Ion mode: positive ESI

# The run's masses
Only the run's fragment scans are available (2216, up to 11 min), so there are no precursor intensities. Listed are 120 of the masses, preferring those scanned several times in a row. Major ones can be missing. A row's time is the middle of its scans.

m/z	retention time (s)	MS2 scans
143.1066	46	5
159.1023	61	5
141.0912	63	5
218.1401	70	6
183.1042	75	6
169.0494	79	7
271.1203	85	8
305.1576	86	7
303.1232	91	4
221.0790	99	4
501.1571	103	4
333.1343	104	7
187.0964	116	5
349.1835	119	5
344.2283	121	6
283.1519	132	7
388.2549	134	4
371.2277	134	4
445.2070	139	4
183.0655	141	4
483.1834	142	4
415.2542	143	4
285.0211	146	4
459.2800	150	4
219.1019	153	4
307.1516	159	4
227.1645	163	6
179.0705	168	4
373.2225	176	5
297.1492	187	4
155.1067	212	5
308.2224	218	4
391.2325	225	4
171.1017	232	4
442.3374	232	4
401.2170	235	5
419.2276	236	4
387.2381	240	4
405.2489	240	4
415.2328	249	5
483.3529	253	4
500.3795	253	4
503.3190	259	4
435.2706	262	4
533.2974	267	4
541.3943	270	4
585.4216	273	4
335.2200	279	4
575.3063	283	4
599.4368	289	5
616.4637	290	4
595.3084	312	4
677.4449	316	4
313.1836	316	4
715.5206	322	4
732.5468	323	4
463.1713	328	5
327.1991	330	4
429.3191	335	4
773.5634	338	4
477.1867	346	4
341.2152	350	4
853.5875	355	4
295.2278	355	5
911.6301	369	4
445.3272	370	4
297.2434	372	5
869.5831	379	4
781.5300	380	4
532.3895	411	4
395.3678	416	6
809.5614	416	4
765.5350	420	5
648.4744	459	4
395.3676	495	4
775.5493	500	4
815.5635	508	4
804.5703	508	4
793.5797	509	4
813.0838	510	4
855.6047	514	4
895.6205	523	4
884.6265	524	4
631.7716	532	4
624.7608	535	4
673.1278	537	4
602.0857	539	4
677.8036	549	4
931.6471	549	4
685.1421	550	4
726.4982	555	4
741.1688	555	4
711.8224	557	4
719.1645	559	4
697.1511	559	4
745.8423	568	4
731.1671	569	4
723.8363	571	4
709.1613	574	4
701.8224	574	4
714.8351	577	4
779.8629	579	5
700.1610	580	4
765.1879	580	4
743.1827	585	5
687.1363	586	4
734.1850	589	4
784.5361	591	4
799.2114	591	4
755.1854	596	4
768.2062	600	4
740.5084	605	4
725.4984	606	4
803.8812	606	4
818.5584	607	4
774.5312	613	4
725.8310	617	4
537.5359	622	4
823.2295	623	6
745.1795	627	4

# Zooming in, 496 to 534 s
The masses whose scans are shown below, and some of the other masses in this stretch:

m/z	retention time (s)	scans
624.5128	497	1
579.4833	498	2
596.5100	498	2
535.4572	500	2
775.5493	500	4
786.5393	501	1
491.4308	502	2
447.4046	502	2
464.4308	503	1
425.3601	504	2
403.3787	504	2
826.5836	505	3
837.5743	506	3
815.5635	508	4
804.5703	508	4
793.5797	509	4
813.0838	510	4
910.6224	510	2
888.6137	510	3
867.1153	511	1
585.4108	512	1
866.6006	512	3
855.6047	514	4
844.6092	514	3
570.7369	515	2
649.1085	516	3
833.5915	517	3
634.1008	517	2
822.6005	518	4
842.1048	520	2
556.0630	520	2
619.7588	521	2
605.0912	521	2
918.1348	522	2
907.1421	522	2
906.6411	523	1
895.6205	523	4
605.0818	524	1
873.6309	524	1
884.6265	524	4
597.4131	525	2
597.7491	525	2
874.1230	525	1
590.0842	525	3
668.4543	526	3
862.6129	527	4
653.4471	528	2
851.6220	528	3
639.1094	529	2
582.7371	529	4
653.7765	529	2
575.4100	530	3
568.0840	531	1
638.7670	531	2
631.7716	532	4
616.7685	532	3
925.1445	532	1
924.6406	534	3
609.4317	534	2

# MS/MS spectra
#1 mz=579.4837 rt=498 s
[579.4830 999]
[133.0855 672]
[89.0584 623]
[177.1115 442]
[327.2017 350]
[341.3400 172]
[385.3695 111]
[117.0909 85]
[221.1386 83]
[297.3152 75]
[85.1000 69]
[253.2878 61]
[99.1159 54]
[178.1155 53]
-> Tentatively CCCCCCCCCCCCCCCCCCOCCOCCOCCOCCOCCOCCOCCO or a related isomer (C32H66O8, [M+H]+). Likely class: Organooxygen compounds.
Assigned peaks:
- 579.4830 = precursor
- 341.3400 = C22H45O2+
- 327.2017 = C14H31O8+
- 297.3152 = C20H41O+
- 253.2878 = C18H37+
- 117.0909 = C6H13O2+
- 99.1159 = C7H15+
Chance of each structure for C32H66O8 [M+H]+:
- 0.40 CCCCCCCCCCCCCCCCCCOCCOCCOCCOCCOCCOCCOCCO
- 0.60 not listed

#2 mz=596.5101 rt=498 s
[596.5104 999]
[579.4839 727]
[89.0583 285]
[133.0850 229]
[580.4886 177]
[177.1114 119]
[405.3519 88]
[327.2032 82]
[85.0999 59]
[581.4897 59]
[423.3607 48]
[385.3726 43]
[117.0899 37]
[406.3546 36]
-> Comes out with scan 1, and the two masses fit one molecule, C32H66O8, as [M+H]+ there and [M+NH4]+ here. So this ion is probably C32H70NO8+.
Assigned peaks:
- 596.5104 = precursor
- 579.4839 = C32H67O8+
- 117.0899 = C6H13O2+
Chance of each structure for C32H66O8 [M+NH4]+:
- 0.17 CCCCCCCCCCCCCCCCCCOCCOCCOCCOCCOCCOCCOCCO
- 0.83 not listed

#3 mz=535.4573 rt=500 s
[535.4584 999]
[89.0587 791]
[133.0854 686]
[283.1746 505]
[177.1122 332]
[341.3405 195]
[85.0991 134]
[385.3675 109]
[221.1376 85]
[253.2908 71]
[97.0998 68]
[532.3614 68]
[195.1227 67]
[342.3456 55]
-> Likely formula C30H62O7 ([M+H]+, ion C30H63O7+).
Assigned peaks:
- 535.4584 = precursor
- 385.3675 = C24H49O3+
- 341.3405 = C22H45O2+
- 283.1746 = C12H27O7+
- 195.1227 = C8H19O5+
Chance of each structure for C30H62O7 [M+H]+:
- 0.43 CCCCCCCCCCCCCCCCCCOCCOCCOCCOCCOCCOCCO
- 0.57 not listed

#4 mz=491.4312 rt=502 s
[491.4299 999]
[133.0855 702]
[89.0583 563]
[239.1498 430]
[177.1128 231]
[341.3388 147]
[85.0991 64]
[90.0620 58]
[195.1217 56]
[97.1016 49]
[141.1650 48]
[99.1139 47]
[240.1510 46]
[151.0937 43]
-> Likely formula C28H58O6 ([M+H]+, ion C28H59O6+).

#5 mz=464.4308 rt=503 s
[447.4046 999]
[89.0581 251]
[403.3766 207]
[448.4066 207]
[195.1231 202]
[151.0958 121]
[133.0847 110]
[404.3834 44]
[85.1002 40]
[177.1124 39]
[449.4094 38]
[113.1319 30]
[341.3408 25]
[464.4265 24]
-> Tentatively 2-[2-[2-(2-octadecoxyethoxy)ethoxy]ethoxy]ethanol, CCCCCCCCCCCCCCCCCCOCCOCCOCCOCCO or a related isomer (C26H54O5, [M+NH4]+). Likely class: Organooxygen compounds.
Assigned peaks:
- 464.4265 = precursor
- 447.4046 = C26H55O5+
- 403.3766 = C24H51O4+
- 195.1231 = C8H19O5+
- 151.0958 = C6H15O4+
- 85.1002 = C6H13+

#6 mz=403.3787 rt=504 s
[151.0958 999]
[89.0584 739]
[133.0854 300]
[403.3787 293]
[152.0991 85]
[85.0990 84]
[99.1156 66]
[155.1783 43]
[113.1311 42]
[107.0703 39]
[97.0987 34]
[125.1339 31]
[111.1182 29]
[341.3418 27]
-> Likely formula C24H50O4 ([M+H]+, ion C24H51O4+). A better scan would help confirm this.
Assigned peaks:
- 403.3787 = precursor
- 155.1783 = C11H23+
- 151.0958 = C6H15O4+
Chance of each structure for C24H50O4 [M+H]+:
- 0.31 2-[2-(2-octadecoxyethoxy)ethoxy]ethanol, CCCCCCCCCCCCCCCCCCOCCOCCOCCO
- 0.03 1-[2-[2-(2-nonoxyethoxy)ethoxy]ethoxy]nonane, CCCCCCCCCOCCOCCOCCOCCCCCCCCC
- 0.03 1-[2-[2-(2-hexoxyethoxy)ethoxy]ethoxy]dodecane, CCCCCCCCCCCCOCCOCCOCCOCCCCCC
- 0.63 not listed

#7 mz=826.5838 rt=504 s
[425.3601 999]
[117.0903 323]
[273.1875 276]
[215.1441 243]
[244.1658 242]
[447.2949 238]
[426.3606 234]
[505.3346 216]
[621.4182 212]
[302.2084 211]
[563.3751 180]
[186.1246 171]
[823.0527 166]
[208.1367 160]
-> No formula scored well. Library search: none.

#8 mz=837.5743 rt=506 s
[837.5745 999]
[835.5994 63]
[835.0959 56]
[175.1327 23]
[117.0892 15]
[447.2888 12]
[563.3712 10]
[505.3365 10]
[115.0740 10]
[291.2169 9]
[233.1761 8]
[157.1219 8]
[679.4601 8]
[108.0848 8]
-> Fragments with one fitting formula: 157.1219 C9H17O2+. No formula scored well. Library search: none.

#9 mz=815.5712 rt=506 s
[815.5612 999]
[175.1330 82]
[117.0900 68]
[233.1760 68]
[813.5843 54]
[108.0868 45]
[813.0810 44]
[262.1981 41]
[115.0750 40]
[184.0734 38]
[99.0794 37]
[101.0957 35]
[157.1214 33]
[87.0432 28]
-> Fragments with one fitting formula: 115.0750 C6H11O2+, 101.0957 C6H13O+, 87.0432 C4H7O2+. No formula scored well. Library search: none.

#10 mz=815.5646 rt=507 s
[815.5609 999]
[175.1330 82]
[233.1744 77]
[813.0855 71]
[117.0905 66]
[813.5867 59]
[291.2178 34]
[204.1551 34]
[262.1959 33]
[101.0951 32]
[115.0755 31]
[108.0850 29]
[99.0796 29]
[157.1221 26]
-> Fragments with one fitting formula: 157.1221 C9H17O2+, 115.0755 C6H11O2+. No formula scored well. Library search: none.

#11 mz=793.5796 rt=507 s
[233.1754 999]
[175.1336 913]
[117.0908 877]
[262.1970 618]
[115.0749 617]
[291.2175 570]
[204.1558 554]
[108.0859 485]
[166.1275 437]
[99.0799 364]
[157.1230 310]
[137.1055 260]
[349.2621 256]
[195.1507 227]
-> Fragments with one fitting formula: 117.0908 C6H13O2+. No formula scored well. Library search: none.

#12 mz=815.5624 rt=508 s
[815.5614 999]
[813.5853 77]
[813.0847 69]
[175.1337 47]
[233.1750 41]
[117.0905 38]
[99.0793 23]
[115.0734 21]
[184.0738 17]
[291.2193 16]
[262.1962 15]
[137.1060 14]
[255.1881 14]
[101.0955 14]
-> No formula scored well. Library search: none.

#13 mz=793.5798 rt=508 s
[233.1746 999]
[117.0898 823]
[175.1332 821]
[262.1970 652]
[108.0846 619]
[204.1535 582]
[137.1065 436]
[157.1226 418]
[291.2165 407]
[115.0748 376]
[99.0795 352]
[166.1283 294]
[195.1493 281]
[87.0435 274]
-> Fragments with one fitting formula: 157.1226 C9H17O2+, 137.1065 C8H13N2+, 87.0435 C4H7O2+. No formula scored well. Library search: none.

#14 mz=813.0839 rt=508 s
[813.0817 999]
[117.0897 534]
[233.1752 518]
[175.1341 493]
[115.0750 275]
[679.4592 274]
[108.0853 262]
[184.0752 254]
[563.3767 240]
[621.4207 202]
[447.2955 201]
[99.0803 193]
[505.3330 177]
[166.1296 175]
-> Fragments with one fitting formula: 115.0750 C6H11O2+, 99.0803 C6H11O+. No formula scored well. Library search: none.

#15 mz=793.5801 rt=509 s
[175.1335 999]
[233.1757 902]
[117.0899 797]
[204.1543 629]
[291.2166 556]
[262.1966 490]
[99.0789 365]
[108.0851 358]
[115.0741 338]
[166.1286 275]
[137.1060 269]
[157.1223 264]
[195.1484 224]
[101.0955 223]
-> Fragments with one fitting formula: 157.1223 C9H17O2+. No formula scored well. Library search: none.

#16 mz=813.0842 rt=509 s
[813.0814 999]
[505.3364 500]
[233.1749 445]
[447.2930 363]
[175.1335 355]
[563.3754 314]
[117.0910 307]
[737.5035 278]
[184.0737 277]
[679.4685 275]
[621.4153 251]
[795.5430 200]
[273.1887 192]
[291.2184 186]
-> Fragments with one fitting formula: 117.0910 C6H13O2+. No formula scored well. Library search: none.

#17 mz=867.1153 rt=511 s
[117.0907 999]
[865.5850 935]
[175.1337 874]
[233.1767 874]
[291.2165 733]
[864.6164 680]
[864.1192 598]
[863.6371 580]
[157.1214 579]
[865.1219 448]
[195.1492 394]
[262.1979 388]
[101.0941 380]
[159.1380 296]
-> Fragments with one fitting formula: 159.1380 C9H19O2+, 117.0907 C6H13O2+. No formula scored well. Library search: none.

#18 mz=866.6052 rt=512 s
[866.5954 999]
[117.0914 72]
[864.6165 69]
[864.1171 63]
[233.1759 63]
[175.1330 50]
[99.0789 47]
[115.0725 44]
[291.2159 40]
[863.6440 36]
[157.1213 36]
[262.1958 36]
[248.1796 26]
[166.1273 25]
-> Fragments with one fitting formula: 117.0914 C6H13O2+. No formula scored well. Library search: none.

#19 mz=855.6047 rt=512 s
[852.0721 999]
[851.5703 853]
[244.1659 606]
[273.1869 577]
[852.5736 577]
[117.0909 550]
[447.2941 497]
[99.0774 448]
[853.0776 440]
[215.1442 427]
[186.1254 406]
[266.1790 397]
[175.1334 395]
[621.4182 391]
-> Fragments with one fitting formula: 117.0909 C6H13O2+. No formula scored well. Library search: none.

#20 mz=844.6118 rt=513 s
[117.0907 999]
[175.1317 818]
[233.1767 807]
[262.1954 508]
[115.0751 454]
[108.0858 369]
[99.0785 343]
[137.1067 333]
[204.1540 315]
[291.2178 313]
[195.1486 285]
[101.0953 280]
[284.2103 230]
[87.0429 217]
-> Fragments with one fitting formula: 137.1067 C8H13N2+, 117.0907 C6H13O2+, 115.0751 C6H11O2+. No formula scored well. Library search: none.

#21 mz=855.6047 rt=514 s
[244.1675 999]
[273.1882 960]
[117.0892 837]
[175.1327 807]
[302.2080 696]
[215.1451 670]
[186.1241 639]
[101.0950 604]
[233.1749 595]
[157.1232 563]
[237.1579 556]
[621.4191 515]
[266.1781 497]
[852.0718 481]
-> No formula scored well. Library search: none.

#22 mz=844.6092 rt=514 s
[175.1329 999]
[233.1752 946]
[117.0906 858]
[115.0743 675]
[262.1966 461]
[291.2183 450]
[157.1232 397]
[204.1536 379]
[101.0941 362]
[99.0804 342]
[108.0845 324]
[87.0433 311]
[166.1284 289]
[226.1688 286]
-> Fragments with one fitting formula: 117.0906 C6H13O2+, 99.0804 C6H11O+, 87.0433 C4H7O2+. No formula scored well. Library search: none.

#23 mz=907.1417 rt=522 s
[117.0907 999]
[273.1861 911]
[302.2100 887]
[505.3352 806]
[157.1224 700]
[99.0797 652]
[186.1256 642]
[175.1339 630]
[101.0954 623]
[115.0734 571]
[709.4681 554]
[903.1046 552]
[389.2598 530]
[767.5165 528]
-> Fragments with one fitting formula: 157.1224 C9H17O2+, 117.0907 C6H13O2+. No formula scored well. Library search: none.

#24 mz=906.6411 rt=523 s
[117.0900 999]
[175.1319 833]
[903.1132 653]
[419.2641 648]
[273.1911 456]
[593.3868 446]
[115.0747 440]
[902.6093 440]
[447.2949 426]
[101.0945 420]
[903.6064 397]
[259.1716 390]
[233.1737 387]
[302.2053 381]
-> No formula scored well. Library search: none.

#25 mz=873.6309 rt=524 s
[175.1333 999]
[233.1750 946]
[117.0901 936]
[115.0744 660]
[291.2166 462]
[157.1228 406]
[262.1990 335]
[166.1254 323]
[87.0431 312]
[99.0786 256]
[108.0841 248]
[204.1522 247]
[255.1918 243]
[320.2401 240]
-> Fragments with one fitting formula: 157.1228 C9H17O2+. No formula scored well. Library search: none.

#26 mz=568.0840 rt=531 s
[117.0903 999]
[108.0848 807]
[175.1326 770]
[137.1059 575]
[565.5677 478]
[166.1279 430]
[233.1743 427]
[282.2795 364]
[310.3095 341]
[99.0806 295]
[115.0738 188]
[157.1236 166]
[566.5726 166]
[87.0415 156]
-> Fragments with one fitting formula: 99.0806 C6H11O+. No formula scored well. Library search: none.

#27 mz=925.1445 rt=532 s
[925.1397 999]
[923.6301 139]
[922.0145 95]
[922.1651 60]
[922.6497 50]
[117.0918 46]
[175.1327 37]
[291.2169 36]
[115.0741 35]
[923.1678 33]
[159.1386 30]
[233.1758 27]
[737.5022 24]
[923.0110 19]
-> No formula scored well. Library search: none.

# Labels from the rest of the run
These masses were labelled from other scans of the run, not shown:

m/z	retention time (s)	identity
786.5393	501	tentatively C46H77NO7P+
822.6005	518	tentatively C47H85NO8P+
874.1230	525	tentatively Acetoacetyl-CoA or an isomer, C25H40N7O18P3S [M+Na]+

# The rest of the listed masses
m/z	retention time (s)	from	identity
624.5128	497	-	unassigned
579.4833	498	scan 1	tentatively CCCCCCCCCCCCCCCCCCOCCOCCOCCOCCOCCOCCOCCO or an isomer, C32H66O8 [M+H]+, usually a lab contaminant
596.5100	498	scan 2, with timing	probably [M+NH4]+ of the molecule that gives 579.4833 (tentatively CCCCCCCCCCCCCCCCCCOCCOCCOCCOCCOCCOCCOCCO or an isomer), usually a lab contaminant
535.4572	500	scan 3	probably C30H62O7 [M+H]+, in a PEG-type series, so probably a contaminant
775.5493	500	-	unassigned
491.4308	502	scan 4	probably C28H58O6 [M+H]+, in a PEG-type series, so probably a contaminant
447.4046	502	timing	probably [M+H]+ of the molecule that gives 464.4308 (C26H54O5), usually a lab contaminant
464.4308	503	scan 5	tentatively 2-[2-[2-(2-octadecoxyethoxy)ethoxy]ethoxy]ethanol or an isomer, C26H54O5 [M+NH4]+, usually a lab contaminant
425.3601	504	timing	probably [M+Na]+ of the molecule that gives 403.3787 (C24H50O4), in a PEG-type series, so probably a contaminant
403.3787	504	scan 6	probably C24H50O4 [M+H]+, in a PEG-type series, so probably a contaminant
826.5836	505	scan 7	unassigned
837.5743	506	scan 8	unassigned
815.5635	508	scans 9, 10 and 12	unassigned
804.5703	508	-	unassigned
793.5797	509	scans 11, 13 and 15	unassigned
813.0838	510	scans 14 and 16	unassigned
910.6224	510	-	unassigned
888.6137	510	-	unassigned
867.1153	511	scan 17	unassigned
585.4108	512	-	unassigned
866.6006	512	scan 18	unassigned
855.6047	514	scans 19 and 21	unassigned
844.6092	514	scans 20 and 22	unassigned
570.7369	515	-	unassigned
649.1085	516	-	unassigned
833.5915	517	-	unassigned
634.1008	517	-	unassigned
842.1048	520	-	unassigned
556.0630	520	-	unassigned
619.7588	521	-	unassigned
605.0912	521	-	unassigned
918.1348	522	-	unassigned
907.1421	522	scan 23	unassigned
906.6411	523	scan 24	unassigned
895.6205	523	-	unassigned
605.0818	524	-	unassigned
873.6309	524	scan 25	unassigned
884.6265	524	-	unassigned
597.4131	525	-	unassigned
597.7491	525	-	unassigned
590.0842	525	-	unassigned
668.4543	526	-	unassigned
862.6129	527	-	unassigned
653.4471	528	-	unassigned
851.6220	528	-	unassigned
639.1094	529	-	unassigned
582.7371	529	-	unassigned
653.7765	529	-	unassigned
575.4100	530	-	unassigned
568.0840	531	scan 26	unassigned
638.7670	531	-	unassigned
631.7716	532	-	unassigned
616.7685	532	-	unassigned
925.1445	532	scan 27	unassigned
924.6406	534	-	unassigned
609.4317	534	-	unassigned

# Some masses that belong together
- At 498 s, 2 masses probably come from one molecule, tentatively CCCCCCCCCCCCCCCCCCOCCOCCOCCOCCOCCOCCOCCO or an isomer (C32H66O8), usually a lab contaminant: 579.4833 [M+H]+ and 596.5100 [M+NH4]+.
- At 503 s, 2 masses probably come from one molecule, tentatively 2-[2-[2-(2-octadecoxyethoxy)ethoxy]ethoxy]ethanol or an isomer (C26H54O5), usually a lab contaminant: 464.4308 [M+NH4]+ and 447.4046 [M+H]+.
- At 504 s, 2 masses probably come from one molecule, C24H50O4, in a PEG-type series, so probably a contaminant: 403.3787 [M+H]+ and 425.3601 [M+Na]+.